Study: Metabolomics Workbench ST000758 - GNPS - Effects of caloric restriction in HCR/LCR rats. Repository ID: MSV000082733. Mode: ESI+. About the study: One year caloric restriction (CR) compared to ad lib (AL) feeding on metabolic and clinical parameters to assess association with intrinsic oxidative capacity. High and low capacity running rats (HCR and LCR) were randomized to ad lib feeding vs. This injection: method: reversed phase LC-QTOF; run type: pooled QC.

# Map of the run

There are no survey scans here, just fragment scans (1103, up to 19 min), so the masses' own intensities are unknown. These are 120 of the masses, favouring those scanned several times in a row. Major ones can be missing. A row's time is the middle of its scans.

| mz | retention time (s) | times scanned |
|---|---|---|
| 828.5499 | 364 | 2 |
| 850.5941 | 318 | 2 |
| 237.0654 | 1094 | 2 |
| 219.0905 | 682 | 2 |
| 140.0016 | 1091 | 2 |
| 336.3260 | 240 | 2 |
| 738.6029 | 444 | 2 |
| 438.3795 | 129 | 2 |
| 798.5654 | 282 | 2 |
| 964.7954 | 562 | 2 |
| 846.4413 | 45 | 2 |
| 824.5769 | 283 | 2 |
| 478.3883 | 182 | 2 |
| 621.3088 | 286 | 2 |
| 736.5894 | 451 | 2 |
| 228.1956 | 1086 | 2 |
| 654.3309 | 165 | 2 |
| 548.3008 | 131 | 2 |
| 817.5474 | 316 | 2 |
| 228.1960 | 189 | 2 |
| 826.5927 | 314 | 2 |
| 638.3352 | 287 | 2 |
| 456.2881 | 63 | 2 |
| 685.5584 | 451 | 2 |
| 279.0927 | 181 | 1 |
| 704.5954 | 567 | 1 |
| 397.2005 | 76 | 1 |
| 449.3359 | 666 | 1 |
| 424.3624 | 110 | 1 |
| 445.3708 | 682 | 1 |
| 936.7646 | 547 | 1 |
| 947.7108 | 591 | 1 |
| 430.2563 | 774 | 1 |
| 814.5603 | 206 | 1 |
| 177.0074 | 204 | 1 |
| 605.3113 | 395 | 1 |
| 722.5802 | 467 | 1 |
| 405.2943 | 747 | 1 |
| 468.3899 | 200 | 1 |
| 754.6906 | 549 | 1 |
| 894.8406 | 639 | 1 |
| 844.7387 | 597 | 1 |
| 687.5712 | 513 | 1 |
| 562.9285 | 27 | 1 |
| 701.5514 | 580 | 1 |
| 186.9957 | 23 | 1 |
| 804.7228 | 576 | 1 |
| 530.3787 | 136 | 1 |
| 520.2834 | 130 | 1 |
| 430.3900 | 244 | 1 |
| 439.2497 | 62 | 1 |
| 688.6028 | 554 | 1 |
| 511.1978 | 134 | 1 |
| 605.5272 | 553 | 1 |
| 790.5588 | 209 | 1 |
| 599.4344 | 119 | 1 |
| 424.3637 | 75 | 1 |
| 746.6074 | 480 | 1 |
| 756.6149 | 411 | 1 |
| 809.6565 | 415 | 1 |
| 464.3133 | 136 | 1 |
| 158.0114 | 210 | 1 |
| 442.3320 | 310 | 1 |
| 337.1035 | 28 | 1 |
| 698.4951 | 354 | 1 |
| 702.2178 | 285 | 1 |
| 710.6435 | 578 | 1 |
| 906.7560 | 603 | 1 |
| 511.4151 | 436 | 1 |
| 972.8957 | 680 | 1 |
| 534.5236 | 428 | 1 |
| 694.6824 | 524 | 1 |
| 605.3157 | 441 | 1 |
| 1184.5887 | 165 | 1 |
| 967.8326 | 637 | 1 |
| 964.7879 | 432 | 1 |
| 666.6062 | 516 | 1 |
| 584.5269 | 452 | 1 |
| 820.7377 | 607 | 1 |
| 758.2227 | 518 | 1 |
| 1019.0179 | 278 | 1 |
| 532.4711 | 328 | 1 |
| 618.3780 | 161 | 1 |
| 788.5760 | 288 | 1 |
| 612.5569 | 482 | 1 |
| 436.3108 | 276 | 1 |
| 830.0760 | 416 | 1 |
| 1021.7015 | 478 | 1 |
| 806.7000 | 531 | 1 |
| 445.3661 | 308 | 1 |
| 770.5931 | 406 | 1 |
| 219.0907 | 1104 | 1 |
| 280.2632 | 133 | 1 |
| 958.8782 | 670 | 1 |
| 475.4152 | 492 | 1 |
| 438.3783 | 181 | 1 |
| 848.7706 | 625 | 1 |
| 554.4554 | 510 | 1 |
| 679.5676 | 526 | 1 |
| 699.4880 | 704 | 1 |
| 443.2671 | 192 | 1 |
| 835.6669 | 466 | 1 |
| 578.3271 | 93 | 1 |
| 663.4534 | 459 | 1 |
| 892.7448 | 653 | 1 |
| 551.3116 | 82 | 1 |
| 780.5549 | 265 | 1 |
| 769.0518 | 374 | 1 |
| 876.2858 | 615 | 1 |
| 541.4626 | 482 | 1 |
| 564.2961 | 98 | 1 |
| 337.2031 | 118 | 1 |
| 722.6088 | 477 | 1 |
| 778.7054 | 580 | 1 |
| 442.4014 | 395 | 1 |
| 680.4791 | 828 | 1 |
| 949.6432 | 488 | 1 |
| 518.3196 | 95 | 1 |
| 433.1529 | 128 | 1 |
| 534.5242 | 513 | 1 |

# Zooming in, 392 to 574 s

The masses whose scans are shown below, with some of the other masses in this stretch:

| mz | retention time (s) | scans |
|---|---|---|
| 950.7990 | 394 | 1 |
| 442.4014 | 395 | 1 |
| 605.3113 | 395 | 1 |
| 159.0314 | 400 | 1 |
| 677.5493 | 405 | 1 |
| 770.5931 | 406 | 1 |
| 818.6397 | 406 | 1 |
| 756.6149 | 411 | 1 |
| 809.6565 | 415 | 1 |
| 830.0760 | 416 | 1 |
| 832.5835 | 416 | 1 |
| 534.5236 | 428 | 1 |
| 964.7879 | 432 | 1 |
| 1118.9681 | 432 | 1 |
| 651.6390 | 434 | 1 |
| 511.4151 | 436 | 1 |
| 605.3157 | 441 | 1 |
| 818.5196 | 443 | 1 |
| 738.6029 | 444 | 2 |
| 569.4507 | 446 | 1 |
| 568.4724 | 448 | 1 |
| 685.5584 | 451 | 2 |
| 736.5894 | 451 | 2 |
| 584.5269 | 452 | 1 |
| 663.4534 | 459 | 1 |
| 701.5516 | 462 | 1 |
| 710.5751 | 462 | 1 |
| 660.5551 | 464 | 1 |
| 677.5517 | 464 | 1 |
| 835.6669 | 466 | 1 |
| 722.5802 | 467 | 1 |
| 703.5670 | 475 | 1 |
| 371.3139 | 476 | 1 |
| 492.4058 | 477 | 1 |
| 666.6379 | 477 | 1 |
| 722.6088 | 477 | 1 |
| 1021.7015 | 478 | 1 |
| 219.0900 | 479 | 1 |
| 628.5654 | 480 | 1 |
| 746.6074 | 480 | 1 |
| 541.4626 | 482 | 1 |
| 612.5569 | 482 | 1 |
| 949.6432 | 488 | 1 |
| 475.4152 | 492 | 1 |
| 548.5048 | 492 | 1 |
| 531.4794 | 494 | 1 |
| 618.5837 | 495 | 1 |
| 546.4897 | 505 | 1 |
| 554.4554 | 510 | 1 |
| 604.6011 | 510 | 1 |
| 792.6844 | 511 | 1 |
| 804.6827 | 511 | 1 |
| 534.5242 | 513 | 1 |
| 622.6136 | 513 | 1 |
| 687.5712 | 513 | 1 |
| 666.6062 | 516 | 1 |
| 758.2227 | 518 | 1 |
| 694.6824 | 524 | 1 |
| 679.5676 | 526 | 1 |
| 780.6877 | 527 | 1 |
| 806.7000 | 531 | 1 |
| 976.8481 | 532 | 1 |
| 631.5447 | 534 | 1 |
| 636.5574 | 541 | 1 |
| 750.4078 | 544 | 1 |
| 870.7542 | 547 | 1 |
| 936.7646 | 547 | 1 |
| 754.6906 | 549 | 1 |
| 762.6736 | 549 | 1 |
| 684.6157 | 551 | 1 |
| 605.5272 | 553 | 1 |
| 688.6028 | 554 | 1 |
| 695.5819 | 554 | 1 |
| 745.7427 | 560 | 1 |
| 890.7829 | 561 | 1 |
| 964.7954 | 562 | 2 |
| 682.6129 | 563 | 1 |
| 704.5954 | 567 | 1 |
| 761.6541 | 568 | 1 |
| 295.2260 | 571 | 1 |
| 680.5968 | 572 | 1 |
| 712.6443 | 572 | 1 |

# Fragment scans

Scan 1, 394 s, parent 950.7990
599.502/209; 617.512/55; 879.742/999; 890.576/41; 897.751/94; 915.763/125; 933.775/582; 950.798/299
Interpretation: Tentative composition C57H108NO9+.
Peak formulas, by exact mass:
  879.742 C57H99O6+
  915.763 C57H103O8+ (H2O + NH3 lost)
  933.775 C57H105O9+ (NH3 lost)
  950.798 precursor

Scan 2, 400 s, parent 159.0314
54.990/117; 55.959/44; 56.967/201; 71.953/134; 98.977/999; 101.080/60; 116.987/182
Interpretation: Reads as inorganic or metal-containing ion.

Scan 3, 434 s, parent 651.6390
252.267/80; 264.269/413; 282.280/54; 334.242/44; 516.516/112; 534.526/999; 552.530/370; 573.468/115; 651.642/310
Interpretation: Formula candidates: C41H83N2O3+, score 0.59. The first would be C41H82N2O3 as [M+H]+. Under C41H83N2O3+: assigned ions: 534.526 C35H68NO2+, 282.280 C18H36NO+, 264.269 C18H34N+.

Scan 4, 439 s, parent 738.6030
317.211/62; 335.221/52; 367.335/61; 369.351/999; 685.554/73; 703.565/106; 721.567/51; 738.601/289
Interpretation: Tentatively CCCCCC(O)C=CC1C(O)CC(=O)C1CC=CCCCC(=O)OC1CCC2(C)C(=CCC3C2CCC2(C)C(C(C)CCCC(C)C)CCC32)C1 or a related isomer (C47H76O5, [M+NH4]+). Class: Steroids and steroid derivatives.
Peak formulas, by exact mass:
  317.211 C20H29O3+
  369.351 C27H45+
  685.554 C47H73O3+ (2 H2O + NH3 lost)
  703.565 C47H75O4+ (H2O + NH3 lost)
  738.601 precursor
Structure candidates for C47H76O5 [M+NH4]+, most likely first:
  CCCCCC(O)C=CC1C(O)CC(=O)C1CC=CCCCC(=O)OC1CCC2(C)C(=CCC3C2CCC2(C)C(C(C)CCCC(C)C)CCC32)C1, p=0.30
  not listed, p=0.70

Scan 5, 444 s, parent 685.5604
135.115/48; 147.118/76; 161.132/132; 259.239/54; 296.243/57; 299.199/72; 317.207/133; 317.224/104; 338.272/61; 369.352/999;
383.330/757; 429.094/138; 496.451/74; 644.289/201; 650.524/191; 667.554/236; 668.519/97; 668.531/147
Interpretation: Losses from the precursor: H2O to 667.554, H2O + NH3 to 650.524. By mass alone: 147.118 C11H15+.

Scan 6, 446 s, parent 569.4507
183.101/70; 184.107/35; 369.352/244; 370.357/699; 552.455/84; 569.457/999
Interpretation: Tentative composition C35H62NaO4+. Another ion of the same compound would help confirm this.
Peak formulas, by exact mass:
  183.101 C10H15O3+
  552.455 C35H61NaO3+•
  569.457 precursor

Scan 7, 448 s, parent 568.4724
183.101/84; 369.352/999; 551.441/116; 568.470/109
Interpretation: C37H62NO3+; most likely C37H58O3 as [M+NH4]+. No structure assigned. Class: Steroids and steroid derivatives.
Peak formulas, by exact mass:
  183.101 C10H15O3+
  369.352 C27H45+
  568.470 precursor

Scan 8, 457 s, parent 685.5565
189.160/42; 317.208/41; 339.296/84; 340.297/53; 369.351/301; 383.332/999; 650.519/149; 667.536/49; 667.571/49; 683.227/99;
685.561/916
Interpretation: Tentative composition C47H73O3+. Another ion of the same compound would help confirm this.
Peak formulas, by exact mass:
  369.351 C27H45+
  383.332 C27H43O+
  685.561 precursor

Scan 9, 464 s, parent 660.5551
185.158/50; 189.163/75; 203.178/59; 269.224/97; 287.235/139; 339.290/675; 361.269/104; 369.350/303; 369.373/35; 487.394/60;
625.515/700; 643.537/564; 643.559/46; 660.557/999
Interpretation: The ion is C41H74NO5+. A better scan would help confirm this.

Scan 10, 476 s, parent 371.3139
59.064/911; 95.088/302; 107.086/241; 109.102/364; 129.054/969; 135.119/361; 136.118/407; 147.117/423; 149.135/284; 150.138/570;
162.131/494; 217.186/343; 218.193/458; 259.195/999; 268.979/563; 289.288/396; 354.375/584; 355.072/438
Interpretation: By mass alone: 147.117 C11H15+, 109.102 C8H13+, 107.086 C8H11+.

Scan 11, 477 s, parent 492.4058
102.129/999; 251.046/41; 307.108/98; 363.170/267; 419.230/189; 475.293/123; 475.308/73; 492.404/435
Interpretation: Formula candidates: C30H54NO4+, score 0.13. By mass alone: 102.129 C6H16N+.

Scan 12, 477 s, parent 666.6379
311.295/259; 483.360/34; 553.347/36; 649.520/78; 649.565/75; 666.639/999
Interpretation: Tentative composition C42H84NO4+.
Peak formulas, by exact mass:
  311.295 C20H39O2+
  666.639 precursor
Structure candidates for C42H84NO4 [M]+, most likely first:
  dimethylbis[2-(octadecanoyloxy)ethyl]azanium, CCCCCCCCCCCCCCCCCC(=O)OCC[N+](C)(C)CCOC(=O)CCCCCCCCCCCCCCCCC, p=0.16
  not listed, p=0.84

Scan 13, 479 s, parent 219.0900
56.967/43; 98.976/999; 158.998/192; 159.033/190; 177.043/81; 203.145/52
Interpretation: Reads as metal adduct ion.

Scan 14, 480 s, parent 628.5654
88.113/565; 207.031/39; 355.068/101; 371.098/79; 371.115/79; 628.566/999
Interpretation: Formula candidates: C41H74NO3+, score 0.27. By mass alone: 88.113 C5H14N+.

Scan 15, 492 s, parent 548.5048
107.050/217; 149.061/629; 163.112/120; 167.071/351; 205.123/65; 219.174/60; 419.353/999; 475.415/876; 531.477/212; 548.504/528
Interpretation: Likely Irganox 1076, CCCCCCCCCCCCCCCCCCOC(=O)CCc1cc(C(C)(C)C)c(O)c(C(C)(C)C)c1 or a close isomer (C35H62O3, [M+NH4]+).
Peak formulas, by exact mass:
  107.050 C7H7O+
  149.061 C9H9O2+
  163.112 C11H15O+
  167.071 C9H11O3+
  205.123 C13H17O2+
  219.174 C15H23O+
  419.353 C27H47O3+
  475.415 C31H55O3+ (C4H11N lost)
  531.477 C35H63O3+ (NH3 lost)
  548.504 precursor
Structure candidates for C35H62O3 [M+NH4]+, most likely first:
  Irganox 1076, CCCCCCCCCCCCCCCCCCOC(=O)CCc1cc(C(C)(C)C)c(O)c(C(C)(C)C)c1, p=0.39
  octadecyl 3-(2,3-ditert-butyl-4-hydroxyphenyl)propanoate, CCCCCCCCCCCCCCCCCCOC(=O)CCc1ccc(O)c(C(C)(C)C)c1C(C)(C)C, p=0.03
  not listed, p=0.58

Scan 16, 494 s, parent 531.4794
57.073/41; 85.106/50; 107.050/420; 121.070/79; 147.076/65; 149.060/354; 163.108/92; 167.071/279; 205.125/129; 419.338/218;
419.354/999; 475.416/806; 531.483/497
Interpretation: Comes out with scan 15, and the two masses fit one molecule, C35H62O3, as [M+NH4]+ there and [M+H]+ here. Likely Irganox 1076, CCCCCCCCCCCCCCCCCCOC(=O)CCc1cc(C(C)(C)C)c(O)c(C(C)(C)C)c1 or a close isomer (C35H62O3, [M+H]+). Class: Fatty Acyls.
Peak formulas, by exact mass:
  107.050 C7H7O+
  149.060 C9H9O2+
  167.071 C9H11O3+
  419.354 C27H47O3+
  475.416 C31H55O3+ (C4H8 lost)
  531.483 precursor

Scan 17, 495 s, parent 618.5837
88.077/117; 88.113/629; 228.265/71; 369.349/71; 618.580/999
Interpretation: Formula candidates: C40H76NO3+, score 0.22. By mass alone: 88.113 C5H14N+.

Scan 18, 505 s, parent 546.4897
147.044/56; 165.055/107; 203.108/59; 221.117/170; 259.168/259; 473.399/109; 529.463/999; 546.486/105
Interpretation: Tentatively CCCCCCCCCCCCCCCCCCOC(=O)C=Cc1cc(C(C)(C)C)c(O)c(C(C)(C)C)c1 or a related isomer (C35H60O3, [M+NH4]+).
Peak formulas, by exact mass:
  147.044 C9H7O2+
  165.055 C9H9O3+
  203.108 C13H15O2+
  221.117 C13H17O3+
  473.399 C31H53O3+ (C4H11N lost)
  529.463 C35H61O3+ (NH3 lost)
  546.486 precursor

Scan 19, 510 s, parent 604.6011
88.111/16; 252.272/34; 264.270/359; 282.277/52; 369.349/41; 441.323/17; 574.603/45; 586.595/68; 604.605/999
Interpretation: The ion is C40H78NO2+. Class: Sphingolipids. A better scan would help confirm this.
Peak formulas, by exact mass:
  264.270 C18H34N+
  586.595 C40H76NO+ (H2O lost)
  604.605 precursor

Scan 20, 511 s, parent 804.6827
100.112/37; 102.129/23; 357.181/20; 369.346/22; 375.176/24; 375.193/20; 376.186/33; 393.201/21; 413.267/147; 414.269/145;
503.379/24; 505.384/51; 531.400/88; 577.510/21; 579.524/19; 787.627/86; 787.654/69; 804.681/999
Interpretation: By mass alone: 102.129 C6H16N+, 100.112 C6H14N+.

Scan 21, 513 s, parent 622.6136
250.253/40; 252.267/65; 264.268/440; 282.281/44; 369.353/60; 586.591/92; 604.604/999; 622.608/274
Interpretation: Level 3: Cer 18:1;O2/22:0 | C40H79NO3 | [M+H]+.
Peak formulas, by exact mass:
  250.253 C17H32N+
  264.268 C18H34N+
  282.281 C18H36NO+
  586.591 C40H76NO+ (2 H2O lost)
  604.604 C40H78NO2+ (H2O lost)
  622.608 precursor

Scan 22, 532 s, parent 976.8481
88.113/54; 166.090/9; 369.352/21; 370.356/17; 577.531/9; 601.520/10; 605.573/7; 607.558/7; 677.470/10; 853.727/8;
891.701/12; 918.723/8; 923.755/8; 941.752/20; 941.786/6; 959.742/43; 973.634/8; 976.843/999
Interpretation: Tentative composition C60H112NO8+. The selected precursor is its M+2 isotope peak.

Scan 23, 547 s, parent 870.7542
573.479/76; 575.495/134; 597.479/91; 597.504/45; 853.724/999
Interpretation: The ion is C55H100NO6+.

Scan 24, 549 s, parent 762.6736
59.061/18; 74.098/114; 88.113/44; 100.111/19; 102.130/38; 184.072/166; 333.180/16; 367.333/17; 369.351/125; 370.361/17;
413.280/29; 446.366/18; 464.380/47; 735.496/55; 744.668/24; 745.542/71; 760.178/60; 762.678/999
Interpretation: Losses from the precursor: H2O to 744.668. By mass alone: 88.113 C5H14N+, 59.061 C2H7N2+.

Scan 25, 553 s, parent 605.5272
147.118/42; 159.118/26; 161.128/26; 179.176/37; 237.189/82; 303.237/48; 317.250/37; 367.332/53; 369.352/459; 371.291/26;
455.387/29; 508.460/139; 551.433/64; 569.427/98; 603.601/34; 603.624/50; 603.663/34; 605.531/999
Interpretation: By mass alone: 159.118 C12H15+, 147.118 C11H15+.

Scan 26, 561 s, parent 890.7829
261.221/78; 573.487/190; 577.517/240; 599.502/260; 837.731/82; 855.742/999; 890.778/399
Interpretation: C55H104NO7+; most likely C55H100O7 as [M+NH4]+. No structure assigned. Class: Glycerolipids.
Peak formulas, by exact mass:
  261.221 C18H29O+
  573.487 C37H65O4+
  855.742 C55H99O6+ (H2O + NH3 lost)
  890.778 precursor

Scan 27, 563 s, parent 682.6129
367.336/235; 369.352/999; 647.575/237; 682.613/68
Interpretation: The ion is C45H80NO3+. Class: Steroids and steroid derivatives.
Peak formulas, by exact mass:
  367.336 C27H43+
  369.352 C27H45+
  647.575 C45H75O2+ (H2O + NH3 lost)
  682.613 precursor

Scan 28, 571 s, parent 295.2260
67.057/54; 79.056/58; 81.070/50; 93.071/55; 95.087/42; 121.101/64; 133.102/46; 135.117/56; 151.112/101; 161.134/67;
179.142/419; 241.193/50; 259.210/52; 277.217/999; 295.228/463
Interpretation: C18H31O3+; most likely C18H30O3 as [M+H]+. No structure assigned.
Peak formulas, by exact mass:
  81.070 C6H9+
  93.071 C7H9+
  121.101 C9H13+
  133.102 C10H13+
  135.117 C10H15+
  151.112 C10H15O+
  161.134 C12H17+
  277.217 C18H29O2+ (H2O lost)
  295.228 precursor

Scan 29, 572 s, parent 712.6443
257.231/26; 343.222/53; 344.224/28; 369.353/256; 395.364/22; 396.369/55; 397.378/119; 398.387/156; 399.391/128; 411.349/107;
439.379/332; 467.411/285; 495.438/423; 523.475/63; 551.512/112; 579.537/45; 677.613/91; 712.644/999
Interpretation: Lipid: TG 40:0 (C43H82O6, [M+NH4]+).
Peak formulas, by exact mass:
  369.353 C27H45+
  411.349 C25H47O4+
  439.379 C27H51O4+
  467.411 C29H55O4+
  523.475 C33H63O4+
  579.537 C37H71O4+
  677.613 C43H81O5+ (H2O + NH3 lost)
  712.644 precursor

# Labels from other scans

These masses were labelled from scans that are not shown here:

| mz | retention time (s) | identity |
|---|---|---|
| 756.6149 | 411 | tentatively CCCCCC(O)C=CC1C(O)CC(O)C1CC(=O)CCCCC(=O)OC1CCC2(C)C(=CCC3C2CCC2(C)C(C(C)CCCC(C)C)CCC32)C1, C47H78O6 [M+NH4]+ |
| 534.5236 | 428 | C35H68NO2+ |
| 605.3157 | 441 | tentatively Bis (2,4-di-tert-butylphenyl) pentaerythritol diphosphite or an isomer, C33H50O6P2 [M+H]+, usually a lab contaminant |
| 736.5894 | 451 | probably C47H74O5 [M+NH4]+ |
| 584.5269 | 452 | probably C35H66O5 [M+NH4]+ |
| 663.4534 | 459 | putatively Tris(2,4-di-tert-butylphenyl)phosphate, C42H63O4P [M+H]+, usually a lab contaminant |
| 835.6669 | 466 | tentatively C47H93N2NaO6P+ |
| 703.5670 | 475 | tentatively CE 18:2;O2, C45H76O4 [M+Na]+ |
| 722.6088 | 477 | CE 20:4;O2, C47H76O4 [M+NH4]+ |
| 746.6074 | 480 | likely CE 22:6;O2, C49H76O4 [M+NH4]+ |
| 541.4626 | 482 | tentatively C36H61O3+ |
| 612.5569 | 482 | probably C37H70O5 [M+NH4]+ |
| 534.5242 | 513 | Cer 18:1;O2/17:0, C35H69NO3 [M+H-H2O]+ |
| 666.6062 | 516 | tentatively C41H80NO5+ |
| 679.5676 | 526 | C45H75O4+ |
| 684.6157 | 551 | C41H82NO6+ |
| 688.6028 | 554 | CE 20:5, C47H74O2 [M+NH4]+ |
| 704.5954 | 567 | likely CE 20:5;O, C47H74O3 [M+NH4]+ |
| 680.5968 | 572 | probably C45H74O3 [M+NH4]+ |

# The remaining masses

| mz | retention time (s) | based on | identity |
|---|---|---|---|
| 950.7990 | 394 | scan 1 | tentatively C57H108NO9+ |
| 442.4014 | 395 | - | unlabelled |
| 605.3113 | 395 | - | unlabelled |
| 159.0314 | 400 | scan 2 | probably an inorganic or metal-containing ion |
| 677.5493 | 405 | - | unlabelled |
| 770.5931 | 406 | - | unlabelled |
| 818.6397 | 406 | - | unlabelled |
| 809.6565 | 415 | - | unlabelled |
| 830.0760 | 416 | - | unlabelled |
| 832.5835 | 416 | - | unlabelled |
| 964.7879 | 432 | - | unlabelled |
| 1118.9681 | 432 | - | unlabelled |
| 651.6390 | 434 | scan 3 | unlabelled |
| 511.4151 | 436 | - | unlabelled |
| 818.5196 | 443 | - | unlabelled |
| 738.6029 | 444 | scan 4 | tentatively CCCCCC(O)C=CC1C(O)CC(=O)C1CC=CCCCC(=O)OC1CCC2(C)C(=CCC3C2CCC2(C)C(C(C)CCCC(C)C)CCC32)C1 or an isomer, C47H76O5 [M+NH4]+ |
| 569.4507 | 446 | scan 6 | tentatively C35H62NaO4+ |
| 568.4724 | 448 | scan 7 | probably C37H58O3 [M+NH4]+ |
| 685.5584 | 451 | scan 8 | tentatively C47H73O3+ |
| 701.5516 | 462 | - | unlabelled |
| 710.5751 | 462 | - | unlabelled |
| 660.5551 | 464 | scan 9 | probably C41H74NO5+ |
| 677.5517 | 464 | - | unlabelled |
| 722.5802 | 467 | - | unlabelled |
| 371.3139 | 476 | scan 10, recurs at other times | unlabelled (perhaps background, or a peak's tail) |
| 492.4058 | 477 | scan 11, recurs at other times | unlabelled (perhaps background, or a peak's tail) |
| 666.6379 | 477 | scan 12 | tentatively C42H84NO4+ |
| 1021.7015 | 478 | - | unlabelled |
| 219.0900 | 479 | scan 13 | probably a metal adduct ion |
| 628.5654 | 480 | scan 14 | unlabelled |
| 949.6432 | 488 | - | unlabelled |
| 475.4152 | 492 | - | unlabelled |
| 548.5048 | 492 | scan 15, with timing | probably [M+NH4]+ of the molecule that gives 531.4794 (likely Irganox 1076 or an isomer), usually a lab contaminant |
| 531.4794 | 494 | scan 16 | likely Irganox 1076 or an isomer, C35H62O3 [M+H]+, usually a lab contaminant |
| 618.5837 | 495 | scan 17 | unlabelled |
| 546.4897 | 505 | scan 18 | tentatively CCCCCCCCCCCCCCCCCCOC(=O)C=Cc1cc(C(C)(C)C)c(O)c(C(C)(C)C)c1 or an isomer, C35H60O3 [M+NH4]+, usually a lab contaminant |
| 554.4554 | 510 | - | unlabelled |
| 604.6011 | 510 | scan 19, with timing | probably [M+H-H2O]+ of the molecule that gives 622.6136 (Cer 18:1;O2/22:0) |
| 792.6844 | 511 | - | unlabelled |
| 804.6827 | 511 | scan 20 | unlabelled |
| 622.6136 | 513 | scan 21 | Cer 18:1;O2/22:0, C40H79NO3 [M+H]+ |
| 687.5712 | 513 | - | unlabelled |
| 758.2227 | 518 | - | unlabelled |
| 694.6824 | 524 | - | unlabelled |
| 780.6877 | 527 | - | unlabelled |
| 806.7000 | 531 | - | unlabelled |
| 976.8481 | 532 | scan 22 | perhaps an isotope peak of C60H112NO8+ |
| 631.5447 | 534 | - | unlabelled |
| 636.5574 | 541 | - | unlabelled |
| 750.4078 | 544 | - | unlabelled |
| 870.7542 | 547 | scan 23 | probably C55H100NO6+ |
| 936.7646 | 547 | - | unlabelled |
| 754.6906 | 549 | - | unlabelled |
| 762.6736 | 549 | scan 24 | unlabelled |
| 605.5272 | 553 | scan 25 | unlabelled |
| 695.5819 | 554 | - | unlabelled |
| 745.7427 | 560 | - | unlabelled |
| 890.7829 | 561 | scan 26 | probably C55H100O7 [M+NH4]+ |
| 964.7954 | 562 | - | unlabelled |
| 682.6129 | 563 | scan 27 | C45H80NO3+ |
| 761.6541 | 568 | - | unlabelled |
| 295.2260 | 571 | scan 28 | probably C18H30O3 [M+H]+ |
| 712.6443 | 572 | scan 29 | TG 40:0, C43H82O6 [M+NH4]+ |

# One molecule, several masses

- At 494 s, 2 masses probably come from one molecule, likely Irganox 1076 or an isomer (C35H62O3), usually a lab contaminant: 531.4794 [M+H]+ and 548.5048 [M+NH4]+.
- At 513 s, 2 masses probably come from one molecule, Cer 18:1;O2/22:0 (C40H79NO3): 622.6136 [M+H]+ and 604.6011 [M+H-H2O]+.